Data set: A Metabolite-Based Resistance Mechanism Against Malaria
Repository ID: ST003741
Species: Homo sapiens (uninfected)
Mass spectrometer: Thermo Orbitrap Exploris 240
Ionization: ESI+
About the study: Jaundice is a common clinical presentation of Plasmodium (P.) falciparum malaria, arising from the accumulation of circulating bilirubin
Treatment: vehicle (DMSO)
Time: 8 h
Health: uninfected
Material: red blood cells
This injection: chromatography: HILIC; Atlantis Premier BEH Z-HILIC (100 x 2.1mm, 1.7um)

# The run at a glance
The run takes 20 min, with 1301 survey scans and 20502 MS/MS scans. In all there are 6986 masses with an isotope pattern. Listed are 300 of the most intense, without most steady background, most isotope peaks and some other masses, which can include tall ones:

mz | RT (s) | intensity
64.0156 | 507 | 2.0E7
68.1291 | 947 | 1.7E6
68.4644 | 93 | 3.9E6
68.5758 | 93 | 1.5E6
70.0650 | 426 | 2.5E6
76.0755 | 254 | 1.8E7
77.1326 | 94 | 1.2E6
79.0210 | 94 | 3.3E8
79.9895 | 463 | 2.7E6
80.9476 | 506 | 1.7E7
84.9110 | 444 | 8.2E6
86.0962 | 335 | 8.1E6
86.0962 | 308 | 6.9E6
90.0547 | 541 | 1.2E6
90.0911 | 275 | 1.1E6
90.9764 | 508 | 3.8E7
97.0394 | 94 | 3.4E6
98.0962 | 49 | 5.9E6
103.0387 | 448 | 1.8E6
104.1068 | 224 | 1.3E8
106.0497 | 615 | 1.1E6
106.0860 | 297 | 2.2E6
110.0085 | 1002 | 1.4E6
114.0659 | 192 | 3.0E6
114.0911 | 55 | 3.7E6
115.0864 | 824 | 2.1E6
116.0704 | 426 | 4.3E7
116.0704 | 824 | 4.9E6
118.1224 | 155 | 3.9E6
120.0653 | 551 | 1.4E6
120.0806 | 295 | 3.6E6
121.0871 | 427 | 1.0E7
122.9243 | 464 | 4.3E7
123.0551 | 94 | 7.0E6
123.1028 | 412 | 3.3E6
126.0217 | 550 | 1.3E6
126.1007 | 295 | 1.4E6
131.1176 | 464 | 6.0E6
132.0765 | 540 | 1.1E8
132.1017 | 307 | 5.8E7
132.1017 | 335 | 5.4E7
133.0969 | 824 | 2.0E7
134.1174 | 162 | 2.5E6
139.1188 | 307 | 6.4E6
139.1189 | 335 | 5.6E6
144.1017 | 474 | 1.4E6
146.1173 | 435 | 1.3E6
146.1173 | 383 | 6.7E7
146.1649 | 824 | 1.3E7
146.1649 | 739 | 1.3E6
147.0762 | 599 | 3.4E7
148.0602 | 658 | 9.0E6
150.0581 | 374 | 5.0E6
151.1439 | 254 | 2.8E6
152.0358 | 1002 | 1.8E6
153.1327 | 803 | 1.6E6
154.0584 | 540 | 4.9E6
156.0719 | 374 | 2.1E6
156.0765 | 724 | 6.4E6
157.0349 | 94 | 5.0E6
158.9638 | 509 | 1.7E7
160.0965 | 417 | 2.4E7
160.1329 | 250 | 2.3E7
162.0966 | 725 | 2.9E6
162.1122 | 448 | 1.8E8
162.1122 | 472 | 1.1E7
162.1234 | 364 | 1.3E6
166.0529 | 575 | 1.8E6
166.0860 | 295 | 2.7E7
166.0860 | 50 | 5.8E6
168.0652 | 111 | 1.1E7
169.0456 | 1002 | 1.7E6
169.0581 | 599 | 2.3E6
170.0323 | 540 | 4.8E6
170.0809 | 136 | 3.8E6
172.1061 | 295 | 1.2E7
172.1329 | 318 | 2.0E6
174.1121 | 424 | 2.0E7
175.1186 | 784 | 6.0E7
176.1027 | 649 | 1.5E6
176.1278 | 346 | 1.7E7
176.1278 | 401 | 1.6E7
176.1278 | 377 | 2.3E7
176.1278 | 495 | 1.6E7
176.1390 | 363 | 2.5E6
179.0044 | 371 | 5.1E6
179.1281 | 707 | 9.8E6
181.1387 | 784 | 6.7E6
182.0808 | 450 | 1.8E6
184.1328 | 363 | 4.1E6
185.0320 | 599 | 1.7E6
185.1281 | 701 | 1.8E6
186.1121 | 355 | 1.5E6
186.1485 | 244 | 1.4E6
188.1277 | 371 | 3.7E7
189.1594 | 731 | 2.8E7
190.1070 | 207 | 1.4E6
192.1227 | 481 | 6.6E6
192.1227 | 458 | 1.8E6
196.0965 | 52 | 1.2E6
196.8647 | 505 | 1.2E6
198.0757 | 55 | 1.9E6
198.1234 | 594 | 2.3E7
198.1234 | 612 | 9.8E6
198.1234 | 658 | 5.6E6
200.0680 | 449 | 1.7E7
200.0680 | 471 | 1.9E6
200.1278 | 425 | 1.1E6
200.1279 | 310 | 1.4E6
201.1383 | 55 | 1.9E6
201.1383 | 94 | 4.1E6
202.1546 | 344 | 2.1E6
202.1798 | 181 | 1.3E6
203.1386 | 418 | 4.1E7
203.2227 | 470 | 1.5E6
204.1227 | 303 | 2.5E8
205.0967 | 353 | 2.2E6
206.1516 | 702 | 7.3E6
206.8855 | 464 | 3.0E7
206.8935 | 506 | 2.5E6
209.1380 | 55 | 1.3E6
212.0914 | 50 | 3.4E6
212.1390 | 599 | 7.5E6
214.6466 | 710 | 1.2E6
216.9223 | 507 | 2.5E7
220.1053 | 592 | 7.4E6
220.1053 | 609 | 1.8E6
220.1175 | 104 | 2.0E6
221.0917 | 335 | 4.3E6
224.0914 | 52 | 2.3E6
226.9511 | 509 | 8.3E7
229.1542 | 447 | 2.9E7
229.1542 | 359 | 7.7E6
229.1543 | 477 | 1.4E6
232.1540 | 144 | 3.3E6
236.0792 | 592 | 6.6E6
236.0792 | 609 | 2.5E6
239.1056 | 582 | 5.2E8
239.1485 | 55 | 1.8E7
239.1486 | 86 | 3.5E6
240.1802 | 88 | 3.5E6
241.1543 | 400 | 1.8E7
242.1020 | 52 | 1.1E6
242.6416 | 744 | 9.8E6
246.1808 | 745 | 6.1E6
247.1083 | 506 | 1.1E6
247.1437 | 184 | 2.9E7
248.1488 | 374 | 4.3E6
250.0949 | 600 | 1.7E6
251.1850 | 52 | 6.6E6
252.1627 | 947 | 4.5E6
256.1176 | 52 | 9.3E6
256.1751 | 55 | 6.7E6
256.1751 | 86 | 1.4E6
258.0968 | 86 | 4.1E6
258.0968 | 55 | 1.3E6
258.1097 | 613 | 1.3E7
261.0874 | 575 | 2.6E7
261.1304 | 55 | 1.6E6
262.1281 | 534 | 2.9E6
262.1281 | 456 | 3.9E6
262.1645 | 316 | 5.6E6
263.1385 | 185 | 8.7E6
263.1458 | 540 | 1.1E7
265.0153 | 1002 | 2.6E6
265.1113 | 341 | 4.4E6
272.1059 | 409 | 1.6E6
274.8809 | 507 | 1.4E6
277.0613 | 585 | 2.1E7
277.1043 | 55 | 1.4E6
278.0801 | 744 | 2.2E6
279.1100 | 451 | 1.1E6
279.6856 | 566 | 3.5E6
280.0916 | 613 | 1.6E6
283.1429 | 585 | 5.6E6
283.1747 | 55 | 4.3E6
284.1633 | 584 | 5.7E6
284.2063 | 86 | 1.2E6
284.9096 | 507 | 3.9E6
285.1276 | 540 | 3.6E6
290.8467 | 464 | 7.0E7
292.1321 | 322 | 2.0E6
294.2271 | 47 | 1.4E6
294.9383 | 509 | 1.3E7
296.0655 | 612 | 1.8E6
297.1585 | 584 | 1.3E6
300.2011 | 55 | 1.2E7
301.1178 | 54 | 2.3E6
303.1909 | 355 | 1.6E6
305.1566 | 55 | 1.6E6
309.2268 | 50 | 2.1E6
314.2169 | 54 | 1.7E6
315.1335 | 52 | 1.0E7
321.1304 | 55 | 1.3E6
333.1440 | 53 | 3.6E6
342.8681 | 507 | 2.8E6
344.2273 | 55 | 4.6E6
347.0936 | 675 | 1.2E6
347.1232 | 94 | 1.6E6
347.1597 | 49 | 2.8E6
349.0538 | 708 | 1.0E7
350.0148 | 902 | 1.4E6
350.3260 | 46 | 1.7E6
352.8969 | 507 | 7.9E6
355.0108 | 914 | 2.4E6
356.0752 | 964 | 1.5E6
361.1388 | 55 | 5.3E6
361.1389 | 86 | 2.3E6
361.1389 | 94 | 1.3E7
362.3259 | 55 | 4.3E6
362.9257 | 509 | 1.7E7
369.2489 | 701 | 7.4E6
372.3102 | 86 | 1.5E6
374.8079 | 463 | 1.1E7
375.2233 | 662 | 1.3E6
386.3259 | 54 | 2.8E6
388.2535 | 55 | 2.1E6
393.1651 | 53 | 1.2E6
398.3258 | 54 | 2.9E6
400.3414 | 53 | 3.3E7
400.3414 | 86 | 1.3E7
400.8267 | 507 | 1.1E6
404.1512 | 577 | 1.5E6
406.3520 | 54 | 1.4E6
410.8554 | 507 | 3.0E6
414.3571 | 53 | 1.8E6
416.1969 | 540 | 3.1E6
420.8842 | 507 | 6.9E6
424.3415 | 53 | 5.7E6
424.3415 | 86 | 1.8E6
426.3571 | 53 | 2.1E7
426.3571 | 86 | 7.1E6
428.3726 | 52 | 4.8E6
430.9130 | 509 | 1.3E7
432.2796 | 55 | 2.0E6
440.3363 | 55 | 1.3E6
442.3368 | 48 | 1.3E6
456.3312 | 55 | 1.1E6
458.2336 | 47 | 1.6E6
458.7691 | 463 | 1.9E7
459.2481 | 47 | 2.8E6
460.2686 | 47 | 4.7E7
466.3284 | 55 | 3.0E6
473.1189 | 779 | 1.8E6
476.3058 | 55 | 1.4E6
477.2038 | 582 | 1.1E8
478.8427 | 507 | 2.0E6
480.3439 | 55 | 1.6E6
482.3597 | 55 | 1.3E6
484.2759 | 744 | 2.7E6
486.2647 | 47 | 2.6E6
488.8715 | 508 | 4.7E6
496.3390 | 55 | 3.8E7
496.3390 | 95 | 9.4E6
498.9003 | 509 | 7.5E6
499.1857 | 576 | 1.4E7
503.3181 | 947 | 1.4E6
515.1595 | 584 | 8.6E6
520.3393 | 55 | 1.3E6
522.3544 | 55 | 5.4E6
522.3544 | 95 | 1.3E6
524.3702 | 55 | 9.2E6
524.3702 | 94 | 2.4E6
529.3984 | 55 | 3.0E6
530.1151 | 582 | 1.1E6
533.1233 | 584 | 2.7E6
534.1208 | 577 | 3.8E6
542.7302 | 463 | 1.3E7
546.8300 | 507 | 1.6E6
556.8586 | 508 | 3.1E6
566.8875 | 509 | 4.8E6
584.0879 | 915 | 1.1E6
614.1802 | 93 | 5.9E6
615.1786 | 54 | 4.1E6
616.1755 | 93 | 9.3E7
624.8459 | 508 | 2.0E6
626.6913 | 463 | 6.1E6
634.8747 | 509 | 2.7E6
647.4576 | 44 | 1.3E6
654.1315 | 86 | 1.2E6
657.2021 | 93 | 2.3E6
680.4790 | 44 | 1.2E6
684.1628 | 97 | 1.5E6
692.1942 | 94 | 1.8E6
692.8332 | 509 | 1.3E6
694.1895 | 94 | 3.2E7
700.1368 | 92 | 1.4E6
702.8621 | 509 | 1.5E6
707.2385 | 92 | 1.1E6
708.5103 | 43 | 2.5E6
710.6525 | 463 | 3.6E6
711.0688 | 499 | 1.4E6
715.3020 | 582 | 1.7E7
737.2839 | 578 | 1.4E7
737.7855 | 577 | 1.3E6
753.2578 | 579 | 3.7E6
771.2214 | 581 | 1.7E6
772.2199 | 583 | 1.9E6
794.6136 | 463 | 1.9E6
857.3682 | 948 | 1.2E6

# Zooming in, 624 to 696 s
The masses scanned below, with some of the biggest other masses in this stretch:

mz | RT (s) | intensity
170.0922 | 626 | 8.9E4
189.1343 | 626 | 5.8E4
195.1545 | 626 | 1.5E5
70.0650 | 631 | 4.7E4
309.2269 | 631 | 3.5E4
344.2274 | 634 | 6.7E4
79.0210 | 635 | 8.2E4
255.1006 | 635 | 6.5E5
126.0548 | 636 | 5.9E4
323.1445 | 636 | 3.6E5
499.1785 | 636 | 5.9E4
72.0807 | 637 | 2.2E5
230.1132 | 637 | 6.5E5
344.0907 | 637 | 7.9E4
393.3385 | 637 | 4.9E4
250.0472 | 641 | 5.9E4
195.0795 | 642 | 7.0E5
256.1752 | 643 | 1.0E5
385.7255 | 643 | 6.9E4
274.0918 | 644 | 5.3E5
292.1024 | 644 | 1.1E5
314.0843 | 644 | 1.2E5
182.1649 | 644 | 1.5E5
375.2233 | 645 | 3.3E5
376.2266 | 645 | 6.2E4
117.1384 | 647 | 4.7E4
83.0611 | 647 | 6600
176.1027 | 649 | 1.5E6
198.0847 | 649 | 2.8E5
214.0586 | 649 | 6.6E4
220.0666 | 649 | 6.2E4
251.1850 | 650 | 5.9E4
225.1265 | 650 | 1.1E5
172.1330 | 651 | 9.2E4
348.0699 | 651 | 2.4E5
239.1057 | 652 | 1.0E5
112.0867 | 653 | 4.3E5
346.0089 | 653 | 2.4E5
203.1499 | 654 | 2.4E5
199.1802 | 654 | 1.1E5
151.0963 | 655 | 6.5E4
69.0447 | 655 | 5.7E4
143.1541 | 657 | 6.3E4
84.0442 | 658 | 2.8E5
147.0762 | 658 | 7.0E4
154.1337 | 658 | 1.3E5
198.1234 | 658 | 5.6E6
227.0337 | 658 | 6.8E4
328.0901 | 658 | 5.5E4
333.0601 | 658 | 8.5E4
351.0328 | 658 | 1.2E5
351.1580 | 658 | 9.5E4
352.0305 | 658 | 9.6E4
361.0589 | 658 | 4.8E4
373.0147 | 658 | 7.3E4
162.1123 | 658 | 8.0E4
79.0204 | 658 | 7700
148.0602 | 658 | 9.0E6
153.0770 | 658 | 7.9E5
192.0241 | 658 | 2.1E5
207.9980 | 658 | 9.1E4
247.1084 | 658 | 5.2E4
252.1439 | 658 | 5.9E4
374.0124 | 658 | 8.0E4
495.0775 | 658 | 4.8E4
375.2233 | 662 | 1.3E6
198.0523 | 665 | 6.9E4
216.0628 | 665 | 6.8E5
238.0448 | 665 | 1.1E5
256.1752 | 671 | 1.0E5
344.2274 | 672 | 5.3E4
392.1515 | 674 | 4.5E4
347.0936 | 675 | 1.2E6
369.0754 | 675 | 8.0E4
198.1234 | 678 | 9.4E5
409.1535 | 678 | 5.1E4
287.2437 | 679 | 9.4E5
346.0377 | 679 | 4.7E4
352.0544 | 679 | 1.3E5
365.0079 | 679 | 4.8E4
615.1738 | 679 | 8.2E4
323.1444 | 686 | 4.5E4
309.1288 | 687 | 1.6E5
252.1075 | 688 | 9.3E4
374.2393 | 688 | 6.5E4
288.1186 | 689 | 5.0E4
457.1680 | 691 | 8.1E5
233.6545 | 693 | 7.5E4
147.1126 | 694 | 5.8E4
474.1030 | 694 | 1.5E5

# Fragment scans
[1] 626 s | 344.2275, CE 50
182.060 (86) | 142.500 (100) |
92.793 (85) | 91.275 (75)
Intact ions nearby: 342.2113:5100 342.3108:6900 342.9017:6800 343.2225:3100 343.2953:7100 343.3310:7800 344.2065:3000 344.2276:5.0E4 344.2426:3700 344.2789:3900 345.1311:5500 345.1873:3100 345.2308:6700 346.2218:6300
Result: Tentative composition C14H34NO8+. A better scan would help confirm this. Some main peaks are unassigned, so the spectrum may be mixed.

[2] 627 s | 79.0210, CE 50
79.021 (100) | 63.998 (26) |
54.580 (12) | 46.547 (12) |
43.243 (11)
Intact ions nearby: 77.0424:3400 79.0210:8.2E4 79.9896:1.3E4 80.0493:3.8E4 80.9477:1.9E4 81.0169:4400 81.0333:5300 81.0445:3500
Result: Composition C2H7OS+; not identified further. A better scan would help confirm this.

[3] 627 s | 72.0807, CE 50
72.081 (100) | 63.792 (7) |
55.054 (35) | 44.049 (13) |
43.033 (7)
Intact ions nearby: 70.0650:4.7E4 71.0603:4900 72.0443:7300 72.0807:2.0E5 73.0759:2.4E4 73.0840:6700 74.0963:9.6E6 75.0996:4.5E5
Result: Ion C4H10N+, likely [M+H]+ of C4H9N; structure open. (p = 0.88).
Peak assignments:
72.081: C4H10N+ (precursor)
55.054: C4H7+ loss of NH3
44.049: C2H6N+ loss of C2H4
Possible structures for C4H9N [M+H]+ (probability):
0.18 Pyrrolidine, C1CCNC1
0.82 something else

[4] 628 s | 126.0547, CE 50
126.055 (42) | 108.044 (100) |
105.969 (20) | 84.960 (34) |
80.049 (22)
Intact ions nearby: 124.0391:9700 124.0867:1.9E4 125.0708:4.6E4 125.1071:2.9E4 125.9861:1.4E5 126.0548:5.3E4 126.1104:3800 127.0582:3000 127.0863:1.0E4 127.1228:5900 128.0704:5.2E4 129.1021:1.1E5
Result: Ion C6H8NO2+, likely [M+H]+ of C6H7NO2; structure open. (p = 0.86) The spectrum may be mixed.
Peak assignments:
126.055: C6H8NO2+ (precursor)
108.044: C6H6NO+ loss of H2O
80.049: C5H6N+ loss of CH2O2

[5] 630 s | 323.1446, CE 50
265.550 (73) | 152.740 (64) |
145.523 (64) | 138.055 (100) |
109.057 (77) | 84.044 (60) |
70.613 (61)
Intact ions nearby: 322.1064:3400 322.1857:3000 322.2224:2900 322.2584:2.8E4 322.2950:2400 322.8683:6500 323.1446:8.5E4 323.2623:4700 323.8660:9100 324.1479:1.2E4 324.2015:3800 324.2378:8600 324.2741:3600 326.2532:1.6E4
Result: Composition C12H23N2O8+; not identified further. A better scan would help confirm this. Some main peaks are unassigned, so the spectrum may be mixed.

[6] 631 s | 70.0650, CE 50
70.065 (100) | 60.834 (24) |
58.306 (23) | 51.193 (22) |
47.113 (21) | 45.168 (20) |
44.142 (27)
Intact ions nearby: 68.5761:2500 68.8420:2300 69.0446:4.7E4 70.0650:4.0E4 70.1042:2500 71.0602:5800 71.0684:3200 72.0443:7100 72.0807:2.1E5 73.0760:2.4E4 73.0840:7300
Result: Composition C4H8N+; not identified further. May be an in-source fragment. Some main peaks are unassigned, so the spectrum may be mixed.

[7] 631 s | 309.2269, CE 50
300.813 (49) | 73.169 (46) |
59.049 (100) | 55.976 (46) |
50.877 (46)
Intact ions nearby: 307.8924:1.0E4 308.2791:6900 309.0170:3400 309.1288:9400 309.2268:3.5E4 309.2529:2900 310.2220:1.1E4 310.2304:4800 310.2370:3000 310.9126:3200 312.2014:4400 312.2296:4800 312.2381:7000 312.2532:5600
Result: Tentative composition C15H33O6+. Some main peaks are unassigned, so the spectrum may be mixed.

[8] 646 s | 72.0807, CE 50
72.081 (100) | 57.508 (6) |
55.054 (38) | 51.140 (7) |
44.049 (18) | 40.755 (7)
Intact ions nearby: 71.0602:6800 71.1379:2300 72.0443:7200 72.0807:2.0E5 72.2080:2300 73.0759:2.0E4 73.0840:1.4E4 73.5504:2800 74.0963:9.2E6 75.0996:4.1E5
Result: Ion C4H10N+, likely [M+H]+ of C4H9N; structure open. (p = 0.88).
Peak assignments:
72.081: C4H10N+ (precursor)
55.054: C4H7+ loss of NH3
44.049: C2H6N+ loss of C2H4
Possible structures (probability):
0.22 Pyrrolidine, C1CCNC1 as [M+H]+
0.03 1-aminobutan-2-ol, CCC(O)CN as [M+H-H2O]+
0.75 something else

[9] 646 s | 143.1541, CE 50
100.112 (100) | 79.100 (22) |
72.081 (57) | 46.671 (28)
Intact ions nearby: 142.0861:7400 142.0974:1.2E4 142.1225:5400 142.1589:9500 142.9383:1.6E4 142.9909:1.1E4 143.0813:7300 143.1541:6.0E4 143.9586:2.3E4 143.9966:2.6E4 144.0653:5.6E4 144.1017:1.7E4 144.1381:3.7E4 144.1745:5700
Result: Composition C8H19N2+; not identified further. (p = 0.99).
Peak assignments:
100.112: C6H14N+ loss of C2H5N
72.081: C4H10N+ loss of C4H9N

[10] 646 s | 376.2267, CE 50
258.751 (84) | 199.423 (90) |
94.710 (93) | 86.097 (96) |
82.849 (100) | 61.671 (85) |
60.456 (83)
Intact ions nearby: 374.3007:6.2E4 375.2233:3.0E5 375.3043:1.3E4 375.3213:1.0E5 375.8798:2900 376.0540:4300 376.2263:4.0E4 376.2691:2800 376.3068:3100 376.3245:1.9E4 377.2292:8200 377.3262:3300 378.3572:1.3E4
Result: Composition C16H31N4O6+; not identified further. What was isolated is the M+1 isotope of that ion.

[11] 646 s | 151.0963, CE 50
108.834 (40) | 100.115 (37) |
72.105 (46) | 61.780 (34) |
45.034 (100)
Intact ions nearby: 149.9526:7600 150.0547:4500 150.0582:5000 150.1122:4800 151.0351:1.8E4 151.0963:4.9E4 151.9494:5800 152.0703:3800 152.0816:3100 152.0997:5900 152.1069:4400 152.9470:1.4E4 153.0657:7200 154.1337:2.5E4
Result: Ion C6H15O4+, likely [M+H]+ of C6H14O4; structure open. Some main peaks are unassigned, so the spectrum may be mixed.

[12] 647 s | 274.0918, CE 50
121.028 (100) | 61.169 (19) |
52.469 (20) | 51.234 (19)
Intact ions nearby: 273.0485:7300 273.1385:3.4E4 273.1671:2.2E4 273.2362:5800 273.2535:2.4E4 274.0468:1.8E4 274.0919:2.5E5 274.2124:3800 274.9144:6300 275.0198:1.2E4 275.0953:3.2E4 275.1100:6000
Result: Composition C11H16NO7+; not identified further. A better scan would help confirm this. (p = 0.97).
Peak assignments:
121.028: C7H5O2+

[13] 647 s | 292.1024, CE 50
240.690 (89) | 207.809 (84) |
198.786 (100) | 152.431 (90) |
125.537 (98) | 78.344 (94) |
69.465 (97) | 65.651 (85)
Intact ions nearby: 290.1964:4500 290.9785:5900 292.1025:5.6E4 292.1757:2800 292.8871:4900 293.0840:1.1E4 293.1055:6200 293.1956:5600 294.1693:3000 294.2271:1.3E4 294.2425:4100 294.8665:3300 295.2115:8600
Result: Tentative composition C11H18NO8+. This ion alone may not settle the call. Some main peaks are unassigned, so the spectrum may be mixed.

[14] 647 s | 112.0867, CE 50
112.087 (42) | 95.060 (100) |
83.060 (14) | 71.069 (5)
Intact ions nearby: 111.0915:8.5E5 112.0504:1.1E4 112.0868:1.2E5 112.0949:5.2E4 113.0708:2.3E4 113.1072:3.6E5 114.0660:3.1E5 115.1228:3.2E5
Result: [M+H]+ of C5H9N3, probably Histamine, NCCc1c[nH]cn1. (p = 0.79).
Peak assignments:
112.087: C5H10N3+ (precursor)
95.060: C5H7N2+ loss of NH3
83.060: C4H7N2+ loss of CH3N
Possible structures for C5H9N3 [M+H]+ (probability):
0.79 Histamine, NCCc1c[nH]cn1
0.21 something else

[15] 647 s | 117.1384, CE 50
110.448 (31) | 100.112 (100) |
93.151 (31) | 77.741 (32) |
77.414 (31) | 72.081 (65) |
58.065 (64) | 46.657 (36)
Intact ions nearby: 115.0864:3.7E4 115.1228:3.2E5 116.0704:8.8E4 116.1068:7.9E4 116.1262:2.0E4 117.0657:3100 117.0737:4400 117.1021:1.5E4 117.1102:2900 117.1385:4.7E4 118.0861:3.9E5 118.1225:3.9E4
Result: Ion C6H17N2+, likely [M+H]+ of C6H16N2; structure open. (p = 0.98). Class: Organonitrogen compounds.
Peak assignments:
100.112: C6H14N+ loss of NH3
72.081: C4H10N+ loss of C2H7N
58.065: C3H8N+ loss of C3H9N

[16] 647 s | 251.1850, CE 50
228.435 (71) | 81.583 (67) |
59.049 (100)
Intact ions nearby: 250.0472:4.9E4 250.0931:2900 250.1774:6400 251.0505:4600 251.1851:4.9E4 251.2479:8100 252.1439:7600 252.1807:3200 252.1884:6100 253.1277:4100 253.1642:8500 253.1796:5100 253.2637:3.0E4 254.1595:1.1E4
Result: Composition C12H27O5+; not identified further. A better scan would help confirm this. Some main peaks are unassigned, so the spectrum may be mixed.

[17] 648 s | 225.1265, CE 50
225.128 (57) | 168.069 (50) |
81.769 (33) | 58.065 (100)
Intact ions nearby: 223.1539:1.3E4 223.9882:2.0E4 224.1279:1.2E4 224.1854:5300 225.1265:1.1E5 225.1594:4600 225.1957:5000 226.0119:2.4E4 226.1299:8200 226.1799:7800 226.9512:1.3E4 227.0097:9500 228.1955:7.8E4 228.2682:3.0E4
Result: Composition C8H21N2O3S+; not identified further. (p = 0.99).
Peak assignments:
225.128: C8H21N2O3S+ (precursor)
168.069: C5H14NO3S+ loss of C3H7N
58.065: C3H8N+

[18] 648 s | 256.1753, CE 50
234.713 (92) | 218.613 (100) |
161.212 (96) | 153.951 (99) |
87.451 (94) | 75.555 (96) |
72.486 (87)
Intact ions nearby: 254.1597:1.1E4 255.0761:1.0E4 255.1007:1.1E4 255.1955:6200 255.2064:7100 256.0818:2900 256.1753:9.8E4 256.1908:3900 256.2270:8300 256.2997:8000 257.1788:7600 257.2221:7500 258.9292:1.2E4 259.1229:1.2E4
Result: Composition C10H26NO6+; not identified further. This ion alone may not settle the call. Some main peaks are unassigned, so the spectrum may be mixed.

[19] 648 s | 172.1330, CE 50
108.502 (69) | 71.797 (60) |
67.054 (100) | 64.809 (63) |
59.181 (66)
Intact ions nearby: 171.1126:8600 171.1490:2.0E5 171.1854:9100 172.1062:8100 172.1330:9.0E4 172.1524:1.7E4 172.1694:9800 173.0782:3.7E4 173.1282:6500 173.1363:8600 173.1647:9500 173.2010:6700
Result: Composition C9H18NO2+; not identified further. A better scan would help confirm this. Some main peaks are unassigned, so the spectrum may be mixed.

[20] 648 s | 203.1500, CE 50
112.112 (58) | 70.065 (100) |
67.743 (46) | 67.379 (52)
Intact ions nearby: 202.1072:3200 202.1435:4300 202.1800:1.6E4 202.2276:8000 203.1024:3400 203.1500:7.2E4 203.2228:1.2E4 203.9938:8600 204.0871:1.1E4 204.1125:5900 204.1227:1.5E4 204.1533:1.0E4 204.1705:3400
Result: Tentative composition C8H19N4O2+. (p = 0.80).
Peak assignments:
112.112: C7H14N+ loss of CH5N3O2
70.065: C4H8N+
Possible structures for C8H18N4O2 [M+H]+ (probability):
0.11 Arginine ethyl ester, CCOC(=O)C(N)CCCNC(=N)N
0.89 something else

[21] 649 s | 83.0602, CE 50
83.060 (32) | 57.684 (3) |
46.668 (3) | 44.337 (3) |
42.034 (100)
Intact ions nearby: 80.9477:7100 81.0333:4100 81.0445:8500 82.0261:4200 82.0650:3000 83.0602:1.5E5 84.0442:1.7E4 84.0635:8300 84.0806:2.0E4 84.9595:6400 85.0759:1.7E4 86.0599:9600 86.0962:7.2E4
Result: Composition C4H7N2+; not identified further. A better scan would help confirm this. (p = 0.98).
Peak assignments:
83.060: C4H7N2+ (precursor)
42.034: C2H4N+ loss of C2H3N

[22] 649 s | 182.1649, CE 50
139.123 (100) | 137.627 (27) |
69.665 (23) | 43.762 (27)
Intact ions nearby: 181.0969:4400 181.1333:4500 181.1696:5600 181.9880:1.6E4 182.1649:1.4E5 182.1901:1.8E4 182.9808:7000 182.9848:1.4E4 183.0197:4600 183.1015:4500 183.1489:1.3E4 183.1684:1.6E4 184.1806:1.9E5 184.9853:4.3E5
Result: Ion C10H20N3+, likely [M+H]+ of C10H19N3; structure open. A better scan would help confirm this. (p = 0.74).
Peak assignments:
139.123: C8H15N2+ loss of C2H5N

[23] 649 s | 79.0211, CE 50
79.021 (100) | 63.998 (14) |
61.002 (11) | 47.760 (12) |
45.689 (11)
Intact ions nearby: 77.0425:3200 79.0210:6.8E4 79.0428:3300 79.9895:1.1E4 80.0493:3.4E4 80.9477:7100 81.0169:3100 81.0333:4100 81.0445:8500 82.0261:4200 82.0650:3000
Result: Composition C2H7OS+; not identified further. A better scan would help confirm this.

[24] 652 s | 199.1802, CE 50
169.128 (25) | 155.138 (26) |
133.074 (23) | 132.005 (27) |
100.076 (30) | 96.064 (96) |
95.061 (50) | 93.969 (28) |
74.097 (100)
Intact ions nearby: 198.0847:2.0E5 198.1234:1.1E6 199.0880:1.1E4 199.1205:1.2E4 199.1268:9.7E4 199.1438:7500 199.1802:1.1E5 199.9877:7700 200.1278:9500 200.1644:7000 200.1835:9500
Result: Ion C11H23N2O+, likely [M+H]+ of C11H22N2O; structure open. Some main peaks are unassigned, so the spectrum may be mixed. The spectrum may be mixed.

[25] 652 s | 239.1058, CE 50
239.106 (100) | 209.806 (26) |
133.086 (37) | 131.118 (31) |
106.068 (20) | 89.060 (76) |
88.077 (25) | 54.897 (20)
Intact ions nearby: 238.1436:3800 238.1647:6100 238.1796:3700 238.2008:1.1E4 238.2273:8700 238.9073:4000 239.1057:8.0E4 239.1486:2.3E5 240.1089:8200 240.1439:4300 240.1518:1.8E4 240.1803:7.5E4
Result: [M+H]+ of C8H18N2O4S; best candidate, uncertain: 4-(2-Hydroxyethyl)-1-piperazineethanesulfonic acid, O=S(=O)(O)CCN1CCN(CCO)CC1. (p = 0.52) The spectrum may be mixed.
Peak assignments:
239.106: C8H19N2O4S+ (precursor)
133.086: C6H13O3+
131.118: C6H15N2O+
106.068: C4H12NS+
89.060: C4H9O2+
Possible structures for C8H18N2O4S [M+H]+ (probability):
0.52 4-(2-Hydroxyethyl)-1-piperazineethanesulfonic acid, O=S(=O)(O)CCN1CCN(CCO)CC1
0.48 something else

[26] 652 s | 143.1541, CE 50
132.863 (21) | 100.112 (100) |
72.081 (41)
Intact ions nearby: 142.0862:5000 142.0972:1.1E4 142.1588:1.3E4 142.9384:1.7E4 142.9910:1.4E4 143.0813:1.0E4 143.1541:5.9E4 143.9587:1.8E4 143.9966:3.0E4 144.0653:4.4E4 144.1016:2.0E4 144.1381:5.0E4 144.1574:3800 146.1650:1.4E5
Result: Ion C8H19N2+, likely [M+H]+ of C8H18N2; structure open. (p = 0.88).
Peak assignments:
100.112: C6H14N+ loss of C2H5N
72.081: C4H10N+ loss of C4H9N

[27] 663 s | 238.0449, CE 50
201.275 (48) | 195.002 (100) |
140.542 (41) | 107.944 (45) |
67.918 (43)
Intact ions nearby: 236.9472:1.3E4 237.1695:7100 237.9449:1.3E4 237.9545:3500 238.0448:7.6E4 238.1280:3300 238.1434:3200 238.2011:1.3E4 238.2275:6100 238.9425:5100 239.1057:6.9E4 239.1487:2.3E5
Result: [M+Na]+ of C5H14NO6P; best candidate, uncertain: glycerol-3-phosphoethanolamine, NCCOP(=O)(O)OCC(O)CO. Some main peaks are unassigned, so the spectrum may be mixed.

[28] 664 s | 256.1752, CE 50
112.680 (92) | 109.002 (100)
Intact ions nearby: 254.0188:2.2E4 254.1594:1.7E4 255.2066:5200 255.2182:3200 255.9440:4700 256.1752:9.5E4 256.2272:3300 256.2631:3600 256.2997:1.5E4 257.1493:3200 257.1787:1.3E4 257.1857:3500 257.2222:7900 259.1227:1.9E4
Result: Composition C10H26NO6+; not identified further. This ion alone may not settle the call.

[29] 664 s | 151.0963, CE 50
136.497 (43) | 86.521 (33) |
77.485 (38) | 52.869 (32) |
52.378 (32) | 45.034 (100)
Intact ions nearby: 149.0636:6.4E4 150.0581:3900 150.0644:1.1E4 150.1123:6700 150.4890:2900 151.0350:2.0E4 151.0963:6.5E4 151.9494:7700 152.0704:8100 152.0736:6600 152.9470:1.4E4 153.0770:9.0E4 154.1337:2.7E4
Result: Composition C6H15O4+; not identified further. A better scan would help confirm this. Some main peaks are unassigned, so the spectrum may be mixed.

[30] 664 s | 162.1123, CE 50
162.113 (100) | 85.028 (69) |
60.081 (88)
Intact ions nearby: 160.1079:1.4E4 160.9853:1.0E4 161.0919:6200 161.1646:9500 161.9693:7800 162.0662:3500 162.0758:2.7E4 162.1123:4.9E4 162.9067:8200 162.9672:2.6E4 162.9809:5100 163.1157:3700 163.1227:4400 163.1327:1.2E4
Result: Composition C7H16NO3+; not identified further. A better scan would help confirm this. (p = 0.98).
Peak assignments:
162.113: C7H16NO3+ (precursor)
85.028: C4H5O2+
60.081: C3H10N+

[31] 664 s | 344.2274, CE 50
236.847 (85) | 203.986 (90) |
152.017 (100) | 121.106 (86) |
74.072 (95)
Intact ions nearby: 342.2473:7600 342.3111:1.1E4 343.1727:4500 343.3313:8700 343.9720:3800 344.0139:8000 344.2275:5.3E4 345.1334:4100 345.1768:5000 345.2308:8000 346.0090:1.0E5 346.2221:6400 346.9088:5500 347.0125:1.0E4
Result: Tentative composition C14H34NO8+. A better scan would help confirm this. Some main peaks are unassigned, so the spectrum may be mixed.

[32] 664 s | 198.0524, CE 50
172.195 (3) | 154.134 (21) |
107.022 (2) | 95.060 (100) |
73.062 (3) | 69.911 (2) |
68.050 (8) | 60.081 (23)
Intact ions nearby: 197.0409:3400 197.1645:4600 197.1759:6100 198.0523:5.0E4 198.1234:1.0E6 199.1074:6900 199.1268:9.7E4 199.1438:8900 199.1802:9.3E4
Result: Tentative composition C5H13NO5P+. This ion alone may not settle the call. Some main peaks are unassigned, so the spectrum may be mixed. The spectrum may be mixed.

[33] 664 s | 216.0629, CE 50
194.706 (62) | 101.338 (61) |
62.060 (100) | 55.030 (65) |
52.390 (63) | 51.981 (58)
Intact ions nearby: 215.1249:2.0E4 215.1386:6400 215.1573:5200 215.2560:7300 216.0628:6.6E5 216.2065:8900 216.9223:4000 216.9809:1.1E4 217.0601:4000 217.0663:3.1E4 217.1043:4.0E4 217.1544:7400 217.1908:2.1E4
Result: Elutes with scan 27, and the two masses fit one molecule, C5H14NO6P, as [M+Na]+ there and [M+H]+ here. The ion is then C5H15NO6P+.

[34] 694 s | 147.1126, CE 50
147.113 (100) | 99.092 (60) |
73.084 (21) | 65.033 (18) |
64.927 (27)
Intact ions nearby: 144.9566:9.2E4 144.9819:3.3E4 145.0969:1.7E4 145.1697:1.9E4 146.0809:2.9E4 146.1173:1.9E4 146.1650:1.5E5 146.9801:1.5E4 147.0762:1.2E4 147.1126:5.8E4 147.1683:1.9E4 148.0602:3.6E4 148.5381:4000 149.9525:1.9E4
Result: Composition C6H15N2O2+; not identified further.

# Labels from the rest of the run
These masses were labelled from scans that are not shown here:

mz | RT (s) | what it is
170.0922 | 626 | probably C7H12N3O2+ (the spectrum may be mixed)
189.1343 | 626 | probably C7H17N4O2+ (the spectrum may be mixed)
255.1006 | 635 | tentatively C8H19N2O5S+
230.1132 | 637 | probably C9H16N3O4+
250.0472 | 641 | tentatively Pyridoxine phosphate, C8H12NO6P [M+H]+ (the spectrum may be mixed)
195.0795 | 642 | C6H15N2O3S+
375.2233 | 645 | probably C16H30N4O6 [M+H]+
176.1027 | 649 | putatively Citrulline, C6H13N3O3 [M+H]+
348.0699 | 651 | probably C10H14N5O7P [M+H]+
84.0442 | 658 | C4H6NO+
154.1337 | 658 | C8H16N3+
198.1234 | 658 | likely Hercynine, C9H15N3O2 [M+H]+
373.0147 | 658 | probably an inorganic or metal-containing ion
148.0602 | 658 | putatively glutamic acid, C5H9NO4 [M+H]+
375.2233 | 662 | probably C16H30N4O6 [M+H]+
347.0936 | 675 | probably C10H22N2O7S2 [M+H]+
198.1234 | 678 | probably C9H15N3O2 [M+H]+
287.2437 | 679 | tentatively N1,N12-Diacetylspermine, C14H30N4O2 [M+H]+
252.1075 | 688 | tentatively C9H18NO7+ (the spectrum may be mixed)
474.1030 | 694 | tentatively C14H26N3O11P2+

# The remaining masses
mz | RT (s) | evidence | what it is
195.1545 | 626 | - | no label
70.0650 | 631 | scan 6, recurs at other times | probably C4H8N+ (the spectrum may be mixed) (perhaps background, or a peak's tail)
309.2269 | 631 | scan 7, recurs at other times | tentatively C15H33O6+ (the spectrum may be mixed) (perhaps background, or a peak's tail)
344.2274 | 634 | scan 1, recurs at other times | tentatively C14H34NO8+ (the spectrum may be mixed) (perhaps background, or a peak's tail)
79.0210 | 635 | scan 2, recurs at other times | probably C2H7OS+ (perhaps background, or a peak's tail)
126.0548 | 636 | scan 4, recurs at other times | probably C6H7NO2 [M+H]+ (the spectrum may be mixed) (perhaps background, or a peak's tail)
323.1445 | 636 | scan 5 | probably C12H23N2O8+ (the spectrum may be mixed)
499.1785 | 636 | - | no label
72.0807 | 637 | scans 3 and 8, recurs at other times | probably C4H9N [M+H]+ (perhaps background, or a peak's tail)
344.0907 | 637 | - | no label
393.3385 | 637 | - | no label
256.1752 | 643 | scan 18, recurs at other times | probably C10H26NO6+ (the spectrum may be mixed) (perhaps background, or a peak's tail)
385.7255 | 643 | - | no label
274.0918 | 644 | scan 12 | probably C11H16NO7+
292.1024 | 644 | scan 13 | tentatively C11H18NO8+ (the spectrum may be mixed)
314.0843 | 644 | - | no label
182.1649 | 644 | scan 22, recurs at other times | probably C10H19N3 [M+H]+ (perhaps background, or a peak's tail)
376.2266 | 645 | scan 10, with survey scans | probably an isotope peak of 375.2233
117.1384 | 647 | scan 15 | probably C6H16N2 [M+H]+
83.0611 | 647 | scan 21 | probably C4H7N2+
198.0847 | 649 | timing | probably [M+Na]+ of the molecule that gives 176.1027 (putatively Citrulline)
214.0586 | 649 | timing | probably [M+K]+ of the molecule that gives 176.1027 (putatively Citrulline)
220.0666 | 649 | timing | probably [M+2Na-H]+ of the molecule that gives 176.1027 (putatively Citrulline)
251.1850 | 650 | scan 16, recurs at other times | probably C12H27O5+ (the spectrum may be mixed) (perhaps background, or a peak's tail)
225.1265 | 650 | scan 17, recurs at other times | C8H21N2O3S+ (perhaps background, or a peak's tail)
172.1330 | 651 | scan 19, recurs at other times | probably C9H18NO2+ (the spectrum may be mixed) (perhaps background, or a peak's tail)
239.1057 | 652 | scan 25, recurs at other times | tentatively 4-(2-Hydroxyethyl)-1-piperazineethanesulfonic acid, C8H18N2O4S [M+H]+ (the spectrum may be mixed), usually a lab contaminant (perhaps background, or a peak's tail)
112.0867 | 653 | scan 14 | likely Histamine, C5H9N3 [M+H]+
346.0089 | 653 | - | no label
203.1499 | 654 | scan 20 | tentatively C8H19N4O2+
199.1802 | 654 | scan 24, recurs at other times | probably C11H22N2O [M+H]+ (the spectrum may be mixed) (perhaps background, or a peak's tail)
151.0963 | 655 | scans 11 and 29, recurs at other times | probably C6H14O4 [M+H]+ (the spectrum may be mixed) (perhaps background, or a peak's tail)
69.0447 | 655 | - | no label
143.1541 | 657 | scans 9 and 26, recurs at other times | probably C8H18N2 [M+H]+ (perhaps background, or a peak's tail)
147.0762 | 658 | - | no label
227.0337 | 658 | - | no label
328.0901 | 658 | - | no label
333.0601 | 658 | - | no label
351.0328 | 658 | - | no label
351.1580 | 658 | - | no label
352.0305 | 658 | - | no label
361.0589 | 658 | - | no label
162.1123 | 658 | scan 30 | probably C7H16NO3+
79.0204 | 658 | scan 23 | probably C2H7OS+
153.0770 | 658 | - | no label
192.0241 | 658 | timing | probably [M+2Na-H]+ of the molecule that gives 148.0602 (putatively glutamic acid)
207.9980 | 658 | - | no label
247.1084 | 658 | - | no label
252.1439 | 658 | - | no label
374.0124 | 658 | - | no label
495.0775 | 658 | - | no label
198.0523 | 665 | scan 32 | tentatively C5H13NO5P+ (the spectrum may be mixed)
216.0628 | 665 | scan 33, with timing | probably [M+H]+ of the molecule that gives 238.0448 (tentatively glycerol-3-phosphoethanolamine)
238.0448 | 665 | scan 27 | tentatively glycerol-3-phosphoethanolamine, C5H14NO6P [M+Na]+ (the spectrum may be mixed)
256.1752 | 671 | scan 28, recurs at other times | probably C10H26NO6+ (perhaps background, or a peak's tail)
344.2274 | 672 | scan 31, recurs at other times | tentatively C14H34NO8+ (the spectrum may be mixed) (perhaps background, or a peak's tail)
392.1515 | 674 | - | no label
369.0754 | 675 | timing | probably [M+Na]+ of the molecule that gives 347.0936 (C10H22N2O7S2)
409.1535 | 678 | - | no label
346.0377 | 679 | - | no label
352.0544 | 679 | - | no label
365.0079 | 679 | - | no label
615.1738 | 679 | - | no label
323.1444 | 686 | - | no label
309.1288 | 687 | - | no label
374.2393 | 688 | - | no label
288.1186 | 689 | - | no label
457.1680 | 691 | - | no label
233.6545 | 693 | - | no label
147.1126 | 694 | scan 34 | probably C6H15N2O2+

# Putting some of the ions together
- At 649 s, 4 masses probably come from one molecule, putatively Citrulline (C6H13N3O3): 176.1027 [M+H]+, 198.0847 [M+Na]+, 214.0586 [M+K]+ and 220.0666 [M+2Na-H]+.
- At 658 s, 2 masses probably come from one molecule, putatively glutamic acid (C5H9NO4): 148.0602 [M+H]+ and 192.0241 [M+2Na-H]+.
- At 665 s, 2 masses probably come from one molecule, tentatively glycerol-3-phosphoethanolamine (C5H14NO6P): 238.0448 [M+Na]+ and 216.0628 [M+H]+.
- At 675 s, 2 masses probably come from one molecule, C10H22N2O7S2: 347.0936 [M+H]+ and 369.0754 [M+Na]+.